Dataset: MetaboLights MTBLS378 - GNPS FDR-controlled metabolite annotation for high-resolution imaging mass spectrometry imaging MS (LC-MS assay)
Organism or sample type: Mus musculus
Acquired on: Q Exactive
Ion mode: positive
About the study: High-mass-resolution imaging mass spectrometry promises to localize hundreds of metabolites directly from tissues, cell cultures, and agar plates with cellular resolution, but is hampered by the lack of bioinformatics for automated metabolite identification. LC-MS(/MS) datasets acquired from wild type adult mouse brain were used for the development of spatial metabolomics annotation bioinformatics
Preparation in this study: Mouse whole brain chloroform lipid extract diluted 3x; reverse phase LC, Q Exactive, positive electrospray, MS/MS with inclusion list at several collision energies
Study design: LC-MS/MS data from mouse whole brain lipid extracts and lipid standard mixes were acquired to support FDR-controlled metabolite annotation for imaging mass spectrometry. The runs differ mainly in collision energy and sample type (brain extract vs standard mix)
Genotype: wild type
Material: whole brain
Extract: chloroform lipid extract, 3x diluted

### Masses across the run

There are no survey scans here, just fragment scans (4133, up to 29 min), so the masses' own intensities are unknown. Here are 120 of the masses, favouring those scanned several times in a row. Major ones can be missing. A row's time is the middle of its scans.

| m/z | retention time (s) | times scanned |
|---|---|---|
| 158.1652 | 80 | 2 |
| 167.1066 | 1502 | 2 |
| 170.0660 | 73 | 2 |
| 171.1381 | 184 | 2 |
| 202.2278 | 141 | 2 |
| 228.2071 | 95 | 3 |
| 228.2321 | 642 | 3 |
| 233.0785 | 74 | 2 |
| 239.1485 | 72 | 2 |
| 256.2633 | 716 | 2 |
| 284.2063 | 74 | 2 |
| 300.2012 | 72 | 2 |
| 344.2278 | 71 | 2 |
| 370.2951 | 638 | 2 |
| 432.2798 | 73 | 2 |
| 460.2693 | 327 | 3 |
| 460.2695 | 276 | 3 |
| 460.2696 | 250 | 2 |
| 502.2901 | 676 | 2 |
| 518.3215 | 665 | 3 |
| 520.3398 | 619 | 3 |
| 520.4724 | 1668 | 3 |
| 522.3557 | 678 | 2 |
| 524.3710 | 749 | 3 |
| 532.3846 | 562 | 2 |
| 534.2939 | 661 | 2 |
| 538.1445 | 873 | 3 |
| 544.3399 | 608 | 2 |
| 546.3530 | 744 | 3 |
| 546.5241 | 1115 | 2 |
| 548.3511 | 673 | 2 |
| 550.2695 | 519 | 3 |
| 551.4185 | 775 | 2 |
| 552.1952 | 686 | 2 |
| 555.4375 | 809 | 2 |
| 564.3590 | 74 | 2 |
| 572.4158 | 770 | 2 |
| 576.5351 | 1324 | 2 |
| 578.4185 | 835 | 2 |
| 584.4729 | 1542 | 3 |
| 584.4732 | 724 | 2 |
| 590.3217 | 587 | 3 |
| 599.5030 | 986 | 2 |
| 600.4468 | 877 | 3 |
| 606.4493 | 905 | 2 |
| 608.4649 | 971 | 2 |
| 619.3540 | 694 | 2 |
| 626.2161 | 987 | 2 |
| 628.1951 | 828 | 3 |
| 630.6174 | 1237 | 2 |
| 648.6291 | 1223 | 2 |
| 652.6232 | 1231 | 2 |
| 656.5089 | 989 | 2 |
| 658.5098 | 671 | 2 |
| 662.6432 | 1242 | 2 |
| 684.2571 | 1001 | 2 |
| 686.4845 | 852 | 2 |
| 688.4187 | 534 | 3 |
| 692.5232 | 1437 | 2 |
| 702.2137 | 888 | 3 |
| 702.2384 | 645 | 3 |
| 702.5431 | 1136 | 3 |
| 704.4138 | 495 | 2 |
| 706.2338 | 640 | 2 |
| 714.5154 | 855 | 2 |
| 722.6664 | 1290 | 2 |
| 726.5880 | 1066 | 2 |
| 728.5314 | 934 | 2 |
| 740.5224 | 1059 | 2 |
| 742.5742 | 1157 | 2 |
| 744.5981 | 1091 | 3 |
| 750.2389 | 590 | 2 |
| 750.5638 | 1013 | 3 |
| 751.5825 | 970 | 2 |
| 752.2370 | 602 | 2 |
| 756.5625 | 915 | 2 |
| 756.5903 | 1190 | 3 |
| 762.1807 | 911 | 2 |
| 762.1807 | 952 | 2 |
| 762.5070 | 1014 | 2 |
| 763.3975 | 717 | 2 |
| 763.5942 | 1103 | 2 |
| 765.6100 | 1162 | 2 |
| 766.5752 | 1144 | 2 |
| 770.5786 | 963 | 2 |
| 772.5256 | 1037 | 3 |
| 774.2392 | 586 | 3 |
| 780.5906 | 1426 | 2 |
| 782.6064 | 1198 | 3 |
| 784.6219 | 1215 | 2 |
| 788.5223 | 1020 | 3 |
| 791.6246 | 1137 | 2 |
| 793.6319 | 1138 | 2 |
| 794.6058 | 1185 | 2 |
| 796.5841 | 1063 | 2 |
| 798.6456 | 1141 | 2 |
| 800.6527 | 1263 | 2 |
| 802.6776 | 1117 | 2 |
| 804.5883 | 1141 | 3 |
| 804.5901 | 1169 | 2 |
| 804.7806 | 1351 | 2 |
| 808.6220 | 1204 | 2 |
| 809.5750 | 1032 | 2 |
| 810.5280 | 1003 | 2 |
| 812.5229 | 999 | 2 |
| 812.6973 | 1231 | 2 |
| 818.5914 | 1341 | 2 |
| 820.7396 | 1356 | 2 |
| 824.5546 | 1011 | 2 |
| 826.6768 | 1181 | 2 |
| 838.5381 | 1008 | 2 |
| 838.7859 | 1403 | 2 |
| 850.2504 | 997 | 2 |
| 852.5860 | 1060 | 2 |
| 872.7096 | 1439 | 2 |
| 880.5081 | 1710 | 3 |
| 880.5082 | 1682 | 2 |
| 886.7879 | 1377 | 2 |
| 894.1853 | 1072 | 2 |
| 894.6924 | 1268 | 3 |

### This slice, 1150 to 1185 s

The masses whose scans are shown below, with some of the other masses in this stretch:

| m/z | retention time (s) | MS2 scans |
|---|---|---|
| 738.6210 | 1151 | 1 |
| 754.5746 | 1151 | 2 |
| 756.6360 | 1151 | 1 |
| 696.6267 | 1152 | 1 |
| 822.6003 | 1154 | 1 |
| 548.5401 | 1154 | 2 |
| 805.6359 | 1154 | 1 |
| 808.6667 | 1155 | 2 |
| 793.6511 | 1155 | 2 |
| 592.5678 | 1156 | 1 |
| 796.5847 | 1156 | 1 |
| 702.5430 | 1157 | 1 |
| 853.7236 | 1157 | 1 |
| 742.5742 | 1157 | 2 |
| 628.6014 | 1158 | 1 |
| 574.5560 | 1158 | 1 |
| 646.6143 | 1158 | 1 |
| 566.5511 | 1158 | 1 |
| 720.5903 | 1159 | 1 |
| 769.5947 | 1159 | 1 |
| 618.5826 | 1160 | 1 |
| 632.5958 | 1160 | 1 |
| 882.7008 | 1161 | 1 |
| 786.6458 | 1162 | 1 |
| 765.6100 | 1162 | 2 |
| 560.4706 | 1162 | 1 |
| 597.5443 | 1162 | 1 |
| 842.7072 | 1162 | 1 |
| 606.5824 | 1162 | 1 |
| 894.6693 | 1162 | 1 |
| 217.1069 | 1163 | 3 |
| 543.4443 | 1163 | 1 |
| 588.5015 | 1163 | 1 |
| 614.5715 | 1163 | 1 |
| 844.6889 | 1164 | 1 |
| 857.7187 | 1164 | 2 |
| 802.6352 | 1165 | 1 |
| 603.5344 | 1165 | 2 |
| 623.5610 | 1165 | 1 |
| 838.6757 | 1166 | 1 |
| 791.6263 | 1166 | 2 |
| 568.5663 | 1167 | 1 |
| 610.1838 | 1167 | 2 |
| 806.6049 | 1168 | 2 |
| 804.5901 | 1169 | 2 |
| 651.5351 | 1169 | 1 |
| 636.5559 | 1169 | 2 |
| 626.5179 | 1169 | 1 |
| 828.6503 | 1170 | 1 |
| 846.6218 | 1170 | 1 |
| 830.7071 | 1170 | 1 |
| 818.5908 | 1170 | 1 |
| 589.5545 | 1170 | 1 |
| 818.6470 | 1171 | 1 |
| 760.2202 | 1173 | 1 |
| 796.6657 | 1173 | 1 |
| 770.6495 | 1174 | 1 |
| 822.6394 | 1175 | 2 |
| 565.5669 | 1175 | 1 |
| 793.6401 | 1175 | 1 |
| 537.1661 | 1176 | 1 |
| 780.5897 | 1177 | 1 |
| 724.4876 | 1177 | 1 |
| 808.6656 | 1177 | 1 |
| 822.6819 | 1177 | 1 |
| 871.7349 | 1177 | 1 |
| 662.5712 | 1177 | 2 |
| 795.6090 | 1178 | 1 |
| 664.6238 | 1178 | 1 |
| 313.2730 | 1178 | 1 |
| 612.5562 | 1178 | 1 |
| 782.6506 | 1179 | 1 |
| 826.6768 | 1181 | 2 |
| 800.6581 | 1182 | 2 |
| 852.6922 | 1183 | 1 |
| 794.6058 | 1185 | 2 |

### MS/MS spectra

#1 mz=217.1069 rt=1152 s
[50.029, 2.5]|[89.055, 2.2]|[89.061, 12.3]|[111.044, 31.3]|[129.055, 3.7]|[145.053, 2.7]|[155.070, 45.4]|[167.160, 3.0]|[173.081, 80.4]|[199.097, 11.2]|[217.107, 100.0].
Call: [M+H]+ of C10H16O5; best candidate, uncertain: Lactone G (AA-DEG), O=C1CCCCC(=O)OCCOCCO1. A better scan would help confirm this. (p = 0.57).
Structure candidates for C10H16O5 [M+H]+, most likely first:
  Lactone G (AA-DEG), O=C1CCCCC(=O)OCCOCCO1 (57%)
  something else (43%)
Annotated peaks:
  89.061 = C4H9O2+
  111.044 = C6H7O2+
  129.055 = C6H9O3+ loss of C4H8O2
  155.070 = C8H11O3+ loss of C2H6O2
  173.081 = C8H13O4+ loss of C2H4O
  199.097 = C10H15O4+ loss of H2O
  217.107 = C10H17O5+ precursor

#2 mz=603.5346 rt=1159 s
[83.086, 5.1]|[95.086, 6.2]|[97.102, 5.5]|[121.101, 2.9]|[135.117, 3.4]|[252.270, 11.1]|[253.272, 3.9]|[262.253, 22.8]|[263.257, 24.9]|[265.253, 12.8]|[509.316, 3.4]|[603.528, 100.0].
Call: Fragments with one fitting formula: 135.117 C10H15+, 121.101 C9H13+, 97.102 C7H13+, 95.086 C7H11+. No formula scored well. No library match.

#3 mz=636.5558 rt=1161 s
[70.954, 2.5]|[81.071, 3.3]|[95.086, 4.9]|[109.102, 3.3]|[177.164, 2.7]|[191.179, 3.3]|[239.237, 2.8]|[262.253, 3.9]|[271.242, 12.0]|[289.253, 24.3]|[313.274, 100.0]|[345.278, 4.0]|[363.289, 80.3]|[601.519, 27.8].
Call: Fragments are those of a diacylglycerol. Mass fits DG 16:0_20:3, C39H70O5, as [M+NH4]+.
Annotated peaks:
  95.086 = C7H11+
  271.242 = C20H31+
  289.253 = C20H33O+
  313.274 = C19H37O3+
  345.278 = C23H37O2+
  363.289 = C23H39O3+
  601.519 = C39H69O4+ loss of H2O + NH3

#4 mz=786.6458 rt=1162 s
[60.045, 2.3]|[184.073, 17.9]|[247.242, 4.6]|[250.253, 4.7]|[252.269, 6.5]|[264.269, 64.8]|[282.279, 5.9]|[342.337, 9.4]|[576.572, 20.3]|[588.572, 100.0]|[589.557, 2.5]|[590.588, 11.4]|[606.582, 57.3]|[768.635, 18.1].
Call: C45H88NO9+; most likely C45H87NO9 as [M+H]+. No structure assigned. (p = 0.95).
Annotated peaks:
  247.242 = C18H31+
  250.253 = C17H32N+
  252.269 = C17H34N+
  264.269 = C18H34N+
  282.279 = C18H36NO+
  342.337 = C21H44NO2+
  576.572 = C38H74NO2+
  588.572 = C39H74NO2+
  590.588 = C39H76NO2+
  606.582 = C39H76NO3+
  768.635 = C45H86NO8+ loss of H2O

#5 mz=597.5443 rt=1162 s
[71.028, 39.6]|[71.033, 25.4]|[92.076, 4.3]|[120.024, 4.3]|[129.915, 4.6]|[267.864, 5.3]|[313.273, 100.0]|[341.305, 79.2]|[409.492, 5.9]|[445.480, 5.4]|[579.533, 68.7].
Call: C37H73O5+; most likely C37H72O5 as [M+H]+. No structure assigned. (p = 0.93).
Annotated peaks:
  313.273 = C19H37O3+
  341.305 = C21H41O3+
  579.533 = C37H71O4+ loss of H2O

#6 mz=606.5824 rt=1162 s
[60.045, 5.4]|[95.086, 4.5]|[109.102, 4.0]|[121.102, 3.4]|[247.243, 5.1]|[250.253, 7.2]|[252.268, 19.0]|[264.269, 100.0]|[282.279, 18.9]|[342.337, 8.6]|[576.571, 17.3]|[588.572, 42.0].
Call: Level 3: Cer 18:1;O2/21:1 | C39H75NO3 | [M+H]+. Double-bond positions are not determined.
Annotated peaks:
  60.045 = C2H6NO+
  95.086 = C7H11+
  247.243 = C18H31+
  250.253 = C17H32N+
  252.268 = C17H34N+
  264.269 = C18H34N+
  282.279 = C18H36NO+
  342.337 = C21H44NO2+
  576.571 = C38H74NO2+ loss of CH2O
  588.572 = C39H74NO2+ loss of H2O

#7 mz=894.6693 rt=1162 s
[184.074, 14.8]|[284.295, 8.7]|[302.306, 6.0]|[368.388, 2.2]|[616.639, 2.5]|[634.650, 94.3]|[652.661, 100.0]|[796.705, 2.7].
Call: C48H96NO11S+; most likely C48H95NO11S as [M+H]+. No structure assigned. (p = 0.92). Class: Sphingolipids.
Annotated peaks:
  284.295 = C18H38NO+
  302.306 = C18H40NO2+
  634.650 = C42H84NO2+
  652.661 = C42H86NO3+

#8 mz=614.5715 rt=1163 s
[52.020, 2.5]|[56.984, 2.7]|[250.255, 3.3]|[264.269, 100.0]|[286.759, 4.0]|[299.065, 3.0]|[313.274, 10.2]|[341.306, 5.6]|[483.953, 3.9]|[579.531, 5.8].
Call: Appears at about the same time as scan 5, and together they fit one molecule, C37H72O5, as [M+H]+ there and [M+NH4]+ here. So this ion is probably C37H76NO5+.
Annotated peaks:
  264.269 = C18H34N+
  313.274 = C19H37O3+
  341.306 = C21H41O3+

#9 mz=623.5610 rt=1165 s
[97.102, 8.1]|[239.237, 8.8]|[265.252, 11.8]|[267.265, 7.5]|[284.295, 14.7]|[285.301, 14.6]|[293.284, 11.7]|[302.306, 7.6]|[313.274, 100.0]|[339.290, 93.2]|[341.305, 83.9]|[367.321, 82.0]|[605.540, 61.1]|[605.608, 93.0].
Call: Ion formula probably C39H75O5+.
Annotated peaks:
  97.102 = C7H13+
  239.237 = C16H31O+
  265.252 = C18H33O+
  293.284 = C20H37O+
  313.274 = C19H37O3+
  339.290 = C21H39O3+
  341.305 = C21H41O3+
  367.321 = C23H43O3+

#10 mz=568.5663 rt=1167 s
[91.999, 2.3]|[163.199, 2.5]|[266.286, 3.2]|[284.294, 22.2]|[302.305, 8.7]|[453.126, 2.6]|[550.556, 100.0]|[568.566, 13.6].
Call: [M+H]+ of Cer 36:0;O2, C36H73NO3. (p = 0.92).
Annotated peaks:
  284.294 = C18H38NO+
  302.305 = C18H40NO2+
  550.556 = C36H72NO2+ loss of H2O
  568.566 = C36H74NO3+ precursor

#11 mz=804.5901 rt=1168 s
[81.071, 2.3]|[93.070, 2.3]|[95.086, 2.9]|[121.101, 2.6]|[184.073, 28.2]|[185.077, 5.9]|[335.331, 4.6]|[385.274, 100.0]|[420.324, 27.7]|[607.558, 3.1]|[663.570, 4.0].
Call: The ion is C47H83NO7P+. (p = 1.00).
Annotated peaks:
  335.331 = C23H43O+
  385.274 = C25H37O3+
  420.324 = C22H47NO4P+

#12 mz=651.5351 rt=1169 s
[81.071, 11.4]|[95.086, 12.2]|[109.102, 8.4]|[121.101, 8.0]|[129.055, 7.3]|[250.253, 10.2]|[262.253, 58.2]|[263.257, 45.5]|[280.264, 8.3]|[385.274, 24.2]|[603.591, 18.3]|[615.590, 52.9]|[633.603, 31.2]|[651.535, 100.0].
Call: Ion formula probably C43H71O4+. Much of the strong signal is not assigned to this ion.

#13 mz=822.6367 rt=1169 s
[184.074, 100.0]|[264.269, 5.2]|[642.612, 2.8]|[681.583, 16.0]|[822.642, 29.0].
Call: ether phosphatidylcholine; PC O-40:5; C48H88NO7P; [M+H]+.
Annotated peaks:
  264.269 = C18H34N+
  822.642 = C48H89NO7P+ precursor

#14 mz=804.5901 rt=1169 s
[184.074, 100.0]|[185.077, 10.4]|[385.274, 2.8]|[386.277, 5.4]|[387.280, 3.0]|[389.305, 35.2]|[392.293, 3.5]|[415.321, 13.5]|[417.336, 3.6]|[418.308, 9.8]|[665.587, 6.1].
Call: The ion is C47H83NO7P+. (p = 0.97).
Annotated peaks:
  389.305 = C25H41O3+
  415.321 = C27H43O3+
  418.308 = C22H45NO4P+
  665.587 = C45H77O3+

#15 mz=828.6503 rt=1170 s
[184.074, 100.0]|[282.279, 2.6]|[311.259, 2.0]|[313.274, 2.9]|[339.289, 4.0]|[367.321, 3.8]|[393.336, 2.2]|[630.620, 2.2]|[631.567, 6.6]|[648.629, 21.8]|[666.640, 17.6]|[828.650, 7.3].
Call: The ion is C47H91NO8P+. (p = 0.97).
Annotated peaks:
  339.289 = C21H39O3+
  631.567 = C41H75O4+
  648.629 = C42H82NO3+
  666.640 = C42H84NO4+
  828.650 = C47H91NO8P+ precursor

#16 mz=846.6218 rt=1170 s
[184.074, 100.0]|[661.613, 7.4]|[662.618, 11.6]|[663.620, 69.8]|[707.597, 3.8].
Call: [M+H]+ of PS 40:1, C46H88NO10P. (p = 0.94).
Annotated peaks:
  661.613 = C43H81O4+

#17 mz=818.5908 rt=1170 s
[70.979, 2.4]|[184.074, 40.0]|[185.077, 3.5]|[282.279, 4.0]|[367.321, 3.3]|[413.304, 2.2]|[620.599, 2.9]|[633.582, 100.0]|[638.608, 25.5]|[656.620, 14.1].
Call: phosphatidylserine; PS 38:1; C44H84NO10P; [M+H]+.
Annotated peaks:
  282.279 = C18H36NO+
  633.582 = C41H77O4+
  638.608 = C40H80NO4+
  656.620 = C40H82NO5+

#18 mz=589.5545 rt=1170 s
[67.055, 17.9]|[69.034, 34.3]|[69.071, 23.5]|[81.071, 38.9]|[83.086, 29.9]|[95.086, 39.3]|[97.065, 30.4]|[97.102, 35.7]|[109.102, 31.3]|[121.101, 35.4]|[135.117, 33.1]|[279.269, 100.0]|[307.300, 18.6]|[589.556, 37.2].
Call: Ion formula probably C39H73O3+. Another ion of the same compound would help confirm this. (p = 0.67).
Annotated peaks:
  67.055 = C5H7+
  69.034 = C4H5O+
  69.071 = C5H9+
  81.071 = C6H9+
  83.086 = C6H11+
  95.086 = C7H11+
  97.065 = C6H9O+
  97.102 = C7H13+
  109.102 = C8H13+
  121.101 = C9H13+
  135.117 = C10H15+
  279.269 = C19H35O+
  307.300 = C21H39O+
  589.556 = C39H73O3+ precursor

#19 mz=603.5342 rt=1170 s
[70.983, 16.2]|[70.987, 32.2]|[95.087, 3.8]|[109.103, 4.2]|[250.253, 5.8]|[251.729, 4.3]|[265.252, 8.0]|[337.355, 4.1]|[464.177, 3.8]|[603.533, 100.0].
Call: Ion formula probably C39H71O4+. A better scan would help confirm this.

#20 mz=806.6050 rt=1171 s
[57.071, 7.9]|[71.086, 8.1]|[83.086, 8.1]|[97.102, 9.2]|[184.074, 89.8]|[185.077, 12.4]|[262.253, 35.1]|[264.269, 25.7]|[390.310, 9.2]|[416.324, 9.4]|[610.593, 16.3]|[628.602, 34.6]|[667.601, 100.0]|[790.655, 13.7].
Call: Ion formula probably C47H85NO7P+. (p = 0.51).
Annotated peaks:
  57.071 = C4H9+
  71.086 = C5H11+
  83.086 = C6H11+
  97.102 = C7H13+
  262.253 = C18H32N+
  264.269 = C18H34N+
  610.593 = C42H76NO+
  628.602 = C42H78NO2+
  667.601 = C45H79O3+

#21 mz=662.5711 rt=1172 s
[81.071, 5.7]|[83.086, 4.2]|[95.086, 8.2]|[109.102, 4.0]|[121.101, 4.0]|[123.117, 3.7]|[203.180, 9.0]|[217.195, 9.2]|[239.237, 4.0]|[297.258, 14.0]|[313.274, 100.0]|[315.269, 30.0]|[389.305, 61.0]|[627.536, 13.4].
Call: DG 16:0_22:4, C41H72O5, [M+NH4]+; diacylglycerol by its class-specific fragments.
Annotated peaks:
  81.071 = C6H9+
  83.086 = C6H11+
  95.086 = C7H11+
  121.101 = C9H13+
  203.180 = C15H23+
  217.195 = C16H25+
  297.258 = C22H33+
  313.274 = C19H37O3+
  315.269 = C22H35O+
  389.305 = C25H41O3+
  627.536 = C41H71O4+ loss of H2O + NH3

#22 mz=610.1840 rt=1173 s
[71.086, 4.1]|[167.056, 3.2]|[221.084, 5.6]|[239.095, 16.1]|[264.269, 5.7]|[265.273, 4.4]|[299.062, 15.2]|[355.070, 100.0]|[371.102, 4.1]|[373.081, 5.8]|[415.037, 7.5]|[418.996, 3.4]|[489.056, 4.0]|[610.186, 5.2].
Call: Likely siloxane background ion. (p = 0.95)

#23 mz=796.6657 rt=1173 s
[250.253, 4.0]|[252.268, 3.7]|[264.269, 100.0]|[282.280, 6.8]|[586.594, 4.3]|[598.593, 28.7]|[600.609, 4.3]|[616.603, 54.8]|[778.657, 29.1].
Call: HexCer 18:1;O2/23:1, C47H89NO8, [M+H]+; hexosylceramide by its class-specific fragments.
Annotated peaks:
  264.269 = C18H34N+
  282.280 = C18H36NO+
  586.594 = C40H76NO+
  598.593 = C41H76NO+
  600.609 = C41H78NO+
  616.603 = C41H78NO2+
  778.657 = C47H88NO7+ loss of H2O

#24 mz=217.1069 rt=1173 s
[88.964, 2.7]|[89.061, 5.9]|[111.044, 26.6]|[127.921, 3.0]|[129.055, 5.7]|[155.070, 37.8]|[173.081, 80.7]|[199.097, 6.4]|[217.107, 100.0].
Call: [M+H]+ of C10H16O5; best candidate, uncertain: Lactone G (AA-DEG), O=C1CCCCC(=O)OCCOCCO1. A better scan would help confirm this. (p = 0.58).
Structure candidates for C10H16O5 [M+H]+, most likely first:
  Lactone G (AA-DEG), O=C1CCCCC(=O)OCCOCCO1 (58%)
  something else (42%)
Annotated peaks:
  89.061 = C4H9O2+
  111.044 = C6H7O2+
  129.055 = C6H9O3+ loss of C4H8O2
  155.070 = C8H11O3+ loss of C2H6O2
  173.081 = C8H13O4+ loss of C2H4O
  199.097 = C10H15O4+ loss of H2O
  217.107 = C10H17O5+ precursor

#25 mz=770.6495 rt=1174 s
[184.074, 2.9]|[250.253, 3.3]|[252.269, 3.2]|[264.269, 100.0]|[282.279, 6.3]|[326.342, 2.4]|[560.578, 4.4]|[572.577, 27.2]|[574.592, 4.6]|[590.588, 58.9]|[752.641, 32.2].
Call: The fragments point to hexosylceramide: HexCer 18:1;O2/21:0, C45H87NO8, [M+H]+.
Annotated peaks:
  264.269 = C18H34N+
  282.279 = C18H36NO+
  560.578 = C38H74NO+
  572.577 = C39H74NO+
  574.592 = C39H76NO+
  590.588 = C39H76NO2+
  752.641 = C45H86NO7+ loss of H2O

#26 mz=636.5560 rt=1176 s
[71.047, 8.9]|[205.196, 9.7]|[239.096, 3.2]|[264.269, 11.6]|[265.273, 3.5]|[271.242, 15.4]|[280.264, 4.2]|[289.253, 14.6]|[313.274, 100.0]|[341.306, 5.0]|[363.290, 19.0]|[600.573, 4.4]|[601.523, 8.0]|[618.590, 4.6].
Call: [M+NH4]+ of DG 16:0_20:3, C39H70O5 (rule-based lipid annotation).
Annotated peaks:
  205.196 = C15H25+
  264.269 = C18H34N+
  271.242 = C20H31+
  280.264 = C18H34NO+
  289.253 = C20H33O+
  313.274 = C19H37O3+
  341.306 = C21H41O3+
  363.290 = C23H39O3+

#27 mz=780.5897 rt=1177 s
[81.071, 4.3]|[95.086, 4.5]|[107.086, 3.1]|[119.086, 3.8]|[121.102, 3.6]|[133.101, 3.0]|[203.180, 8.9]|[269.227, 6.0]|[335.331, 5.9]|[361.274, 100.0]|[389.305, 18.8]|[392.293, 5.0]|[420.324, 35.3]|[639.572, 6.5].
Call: C45H83NO7P+; most likely C45H82NO7P as [M+H]+. No structure assigned. (p = 0.97).
Annotated peaks:
  81.071 = C6H9+
  95.086 = C7H11+
  203.180 = C15H23+
  269.227 = C20H29+
  335.331 = C23H43O+
  361.274 = C23H37O3+
  389.305 = C25H41O3+
  392.293 = C20H43NO4P+
  420.324 = C22H47NO4P+
  639.572 = C43H75O3+

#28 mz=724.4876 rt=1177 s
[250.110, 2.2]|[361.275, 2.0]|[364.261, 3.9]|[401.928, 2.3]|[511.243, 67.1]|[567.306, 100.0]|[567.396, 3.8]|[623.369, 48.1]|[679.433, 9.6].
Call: Candidate ion formulas, none certain: C38H72NNaO8P+, score 0.19. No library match.

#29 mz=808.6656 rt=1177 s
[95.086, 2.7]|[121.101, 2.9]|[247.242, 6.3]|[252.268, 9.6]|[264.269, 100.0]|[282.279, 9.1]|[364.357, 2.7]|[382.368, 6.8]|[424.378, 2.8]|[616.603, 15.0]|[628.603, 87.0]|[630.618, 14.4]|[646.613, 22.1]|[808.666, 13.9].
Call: [M+H]+ of HexCer 18:1;O2/24:2, C48H89NO8 (rule-based lipid annotation). Double-bond positions are not determined.
Annotated peaks:
  247.242 = C18H31+
  252.268 = C17H34N+
  264.269 = C18H34N+
  282.279 = C18H36NO+
  382.368 = C24H48NO2+
  616.603 = C41H78NO2+
  628.603 = C42H78NO2+
  630.618 = C42H80NO2+
  646.613 = C42H80NO3+
  808.666 = C48H90NO8+ precursor

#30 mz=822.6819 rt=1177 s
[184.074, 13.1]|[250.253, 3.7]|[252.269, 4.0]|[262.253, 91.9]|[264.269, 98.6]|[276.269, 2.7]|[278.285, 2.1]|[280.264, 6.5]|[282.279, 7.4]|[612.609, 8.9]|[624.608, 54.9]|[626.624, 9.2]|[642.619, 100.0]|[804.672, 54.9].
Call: [M+H]+ of HexCer 43:3;O2, C49H91NO8 (rule-based lipid annotation).
Annotated peaks:
  262.253 = C18H32N+
  264.269 = C18H34N+
  280.264 = C18H34NO+
  282.279 = C18H36NO+
  612.609 = C42H78NO+
  624.608 = C43H78NO+
  626.624 = C43H80NO+
  642.619 = C43H80NO2+
  804.672 = C49H90NO7+ loss of H2O

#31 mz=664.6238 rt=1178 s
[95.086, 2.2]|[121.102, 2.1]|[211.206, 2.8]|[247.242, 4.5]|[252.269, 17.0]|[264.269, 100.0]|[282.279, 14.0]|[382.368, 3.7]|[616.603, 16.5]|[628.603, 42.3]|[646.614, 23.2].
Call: C42H82NO4+; most likely C42H81NO4 as [M+H]+. No structure assigned. (p = 0.97).
Annotated peaks:
  247.242 = C18H31+
  252.269 = C17H34N+
  264.269 = C18H34N+
  282.279 = C18H36NO+
  616.603 = C41H78NO2+ loss of CH4O2
  628.603 = C42H78NO2+ loss of 2 H2O
  646.614 = C42H80NO3+ loss of H2O

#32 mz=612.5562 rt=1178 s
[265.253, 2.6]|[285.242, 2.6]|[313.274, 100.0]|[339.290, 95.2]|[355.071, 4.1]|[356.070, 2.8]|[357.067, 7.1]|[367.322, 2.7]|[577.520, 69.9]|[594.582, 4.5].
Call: DG 16:0_18:1, C37H70O5, [M+NH4]+; diacylglycerol by its class-specific fragments.
Annotated peaks:
  313.274 = C19H37O3+
  339.290 = C21H39O3+
  577.520 = C37H69O4+ loss of H2O + NH3

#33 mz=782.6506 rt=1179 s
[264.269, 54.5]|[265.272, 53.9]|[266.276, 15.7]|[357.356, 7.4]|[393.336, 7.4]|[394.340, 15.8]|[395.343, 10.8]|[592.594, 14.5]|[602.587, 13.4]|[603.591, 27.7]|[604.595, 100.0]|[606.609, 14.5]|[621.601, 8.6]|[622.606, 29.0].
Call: Level 3: HexCer 18:1;O2/22:1 | C46H87NO8 | [M+H]+.
Annotated peaks:
  264.269 = C18H34N+
  393.336 = C25H45O3+
  592.594 = C43H76+•
  602.587 = C40H76NO2+
  604.595 = C44H76+•
  606.609 = C44H78+•
  622.606 = C44H78O+•

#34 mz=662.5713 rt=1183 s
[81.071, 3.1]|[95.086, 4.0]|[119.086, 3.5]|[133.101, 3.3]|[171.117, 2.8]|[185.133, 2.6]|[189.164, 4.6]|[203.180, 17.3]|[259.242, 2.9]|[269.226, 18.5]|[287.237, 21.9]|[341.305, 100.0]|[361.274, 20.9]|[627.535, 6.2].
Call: Fragments are those of a diacylglycerol. Mass fits DG 18:0_20:4, C41H72O5, as [M+NH4]+.
Annotated peaks:
  189.164 = C14H21+
  203.180 = C15H23+
  269.226 = C20H29+
  287.237 = C20H31O+
  341.305 = C21H41O3+
  361.274 = C23H37O3+
  627.535 = C41H71O4+ loss of H2O + NH3

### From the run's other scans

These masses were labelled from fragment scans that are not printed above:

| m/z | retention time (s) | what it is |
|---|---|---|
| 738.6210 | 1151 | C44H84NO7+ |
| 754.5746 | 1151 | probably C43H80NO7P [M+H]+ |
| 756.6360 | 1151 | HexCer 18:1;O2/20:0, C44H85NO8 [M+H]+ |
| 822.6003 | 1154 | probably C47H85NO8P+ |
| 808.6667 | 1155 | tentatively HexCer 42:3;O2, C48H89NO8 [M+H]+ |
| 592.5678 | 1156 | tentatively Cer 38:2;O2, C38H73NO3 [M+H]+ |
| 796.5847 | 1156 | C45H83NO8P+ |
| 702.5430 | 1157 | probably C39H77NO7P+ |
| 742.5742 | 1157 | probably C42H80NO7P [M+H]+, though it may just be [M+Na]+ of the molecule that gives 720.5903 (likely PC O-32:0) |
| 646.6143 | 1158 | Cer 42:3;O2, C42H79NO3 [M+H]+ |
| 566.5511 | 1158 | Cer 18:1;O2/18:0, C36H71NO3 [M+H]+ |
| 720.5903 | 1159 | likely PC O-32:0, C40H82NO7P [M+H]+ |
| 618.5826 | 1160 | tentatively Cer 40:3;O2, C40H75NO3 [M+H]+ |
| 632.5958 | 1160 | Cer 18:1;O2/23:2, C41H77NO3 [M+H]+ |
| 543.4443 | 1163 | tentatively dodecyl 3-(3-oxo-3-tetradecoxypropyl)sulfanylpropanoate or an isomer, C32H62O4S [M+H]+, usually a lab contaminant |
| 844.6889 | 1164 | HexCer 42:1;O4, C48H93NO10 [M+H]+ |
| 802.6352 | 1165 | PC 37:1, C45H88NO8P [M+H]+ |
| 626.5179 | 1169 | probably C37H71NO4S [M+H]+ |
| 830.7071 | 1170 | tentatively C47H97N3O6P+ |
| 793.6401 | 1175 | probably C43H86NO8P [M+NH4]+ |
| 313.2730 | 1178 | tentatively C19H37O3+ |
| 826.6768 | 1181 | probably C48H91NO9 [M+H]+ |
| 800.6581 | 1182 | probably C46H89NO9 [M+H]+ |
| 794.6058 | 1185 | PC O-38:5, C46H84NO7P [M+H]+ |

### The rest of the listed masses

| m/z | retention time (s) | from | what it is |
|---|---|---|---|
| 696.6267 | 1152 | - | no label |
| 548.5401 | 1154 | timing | probably [M+H-H2O]+ of the molecule that gives 566.5511 (Cer 18:1;O2/18:0) |
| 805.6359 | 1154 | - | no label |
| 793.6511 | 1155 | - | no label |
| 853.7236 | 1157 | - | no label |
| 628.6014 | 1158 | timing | probably [M+H-H2O]+ of the molecule that gives 646.6143 (Cer 42:3;O2) |
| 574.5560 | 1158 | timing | probably [M+H-H2O]+ of the molecule that gives 592.5678 (tentatively Cer 38:2;O2) |
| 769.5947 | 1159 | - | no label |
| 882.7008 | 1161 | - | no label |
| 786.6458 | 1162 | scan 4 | probably C45H87NO9 [M+H]+ |
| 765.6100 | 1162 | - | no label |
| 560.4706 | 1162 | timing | probably [M+NH4]+ of the molecule that gives 543.4443 (C32H62O4S), usually a lab contaminant |
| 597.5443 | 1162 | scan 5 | probably C37H72O5 [M+H]+ |
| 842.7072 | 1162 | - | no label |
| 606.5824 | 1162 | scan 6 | Cer 18:1;O2/21:1, C39H75NO3 [M+H]+ |
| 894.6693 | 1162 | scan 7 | probably C48H95NO11S [M+H]+ |
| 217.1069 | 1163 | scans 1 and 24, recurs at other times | tentatively Lactone G (AA-DEG), C10H16O5 [M+H]+, usually a lab contaminant (perhaps background, or a peak's tail) |
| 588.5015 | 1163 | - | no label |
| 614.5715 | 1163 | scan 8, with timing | probably [M+NH4]+ of the molecule that gives 597.5443 (C37H72O5) |
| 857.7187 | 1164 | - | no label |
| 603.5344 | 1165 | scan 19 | tentatively C39H71O4+ |
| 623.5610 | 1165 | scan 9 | tentatively C39H75O5+ |
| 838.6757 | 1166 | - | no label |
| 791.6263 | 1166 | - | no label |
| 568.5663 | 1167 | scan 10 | Cer 36:0;O2, C36H73NO3 [M+H]+ |
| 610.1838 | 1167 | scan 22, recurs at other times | probably a siloxane background ion (perhaps background, or a peak's tail) |
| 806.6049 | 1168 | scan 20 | tentatively C47H85NO7P+ |
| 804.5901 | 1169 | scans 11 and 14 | C47H83NO7P+ |
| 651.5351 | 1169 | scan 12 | tentatively C43H71O4+ (the spectrum may be mixed) |
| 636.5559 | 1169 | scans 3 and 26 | DG 16:0_20:3, C39H70O5 [M+NH4]+ |
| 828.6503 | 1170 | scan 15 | C47H91NO8P+ |
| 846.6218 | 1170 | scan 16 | PS 40:1, C46H88NO10P [M+H]+ |
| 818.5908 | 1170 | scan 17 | PS 38:1, C44H84NO10P [M+H]+ |
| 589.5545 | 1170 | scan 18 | tentatively C39H73O3+ |
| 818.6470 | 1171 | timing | probably [M+Na]+ of the molecule that gives 796.6657 (HexCer 18:1;O2/23:1) |
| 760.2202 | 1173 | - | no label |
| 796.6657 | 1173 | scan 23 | HexCer 18:1;O2/23:1, C47H89NO8 [M+H]+ |
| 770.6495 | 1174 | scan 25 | HexCer 18:1;O2/21:0, C45H87NO8 [M+H]+ |
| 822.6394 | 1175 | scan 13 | PC O-40:5, C48H88NO7P [M+H]+ |
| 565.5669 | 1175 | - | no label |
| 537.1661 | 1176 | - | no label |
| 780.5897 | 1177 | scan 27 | probably C45H82NO7P [M+H]+ |
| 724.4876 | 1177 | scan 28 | no label |
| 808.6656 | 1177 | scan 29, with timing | HexCer 18:1;O2/24:2, C48H89NO8 [M+H]+, though it may just be [M+H-H2O]+ of the molecule that gives 826.6768 (C48H91NO9) |
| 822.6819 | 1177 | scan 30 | HexCer 43:3;O2, C49H91NO8 [M+H]+ |
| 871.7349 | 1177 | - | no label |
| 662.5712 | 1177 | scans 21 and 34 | DG 16:0_22:4, C41H72O5 [M+NH4]+ |
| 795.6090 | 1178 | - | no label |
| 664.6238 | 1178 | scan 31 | probably C42H81NO4 [M+H]+ |
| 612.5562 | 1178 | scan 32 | DG 16:0_18:1, C37H70O5 [M+NH4]+ |
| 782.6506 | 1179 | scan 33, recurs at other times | HexCer 18:1;O2/22:1, C46H87NO8 [M+H]+ (perhaps background, or a peak's tail) |
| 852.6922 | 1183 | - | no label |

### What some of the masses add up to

- At 1156 s, 2 masses probably come from one molecule, tentatively Cer 38:2;O2 (C38H73NO3): 592.5678 [M+H]+ and 574.5560 [M+H-H2O]+.
- At 1158 s, 2 masses probably come from one molecule, Cer 42:3;O2 (C42H79NO3): 646.6143 [M+H]+ and 628.6014 [M+H-H2O]+.
- At 1158 s, 2 masses probably come from one molecule, Cer 18:1;O2/18:0 (C36H71NO3): 566.5511 [M+H]+ and 548.5401 [M+H-H2O]+.
- At 1162 s, 2 masses probably come from one molecule, C37H72O5: 597.5443 [M+H]+ and 614.5715 [M+NH4]+.
- At 1163 s, 2 masses probably come from one molecule, tentatively dodecyl 3-(3-oxo-3-tetradecoxypropyl)sulfanylpropanoate or an isomer (C32H62O4S), usually a lab contaminant: 543.4443 [M+H]+ and 560.4706 [M+NH4]+.
- At 1173 s, 2 masses probably come from one molecule, HexCer 18:1;O2/23:1 (C47H89NO8): 796.6657 [M+H]+ and 818.6470 [M+Na]+.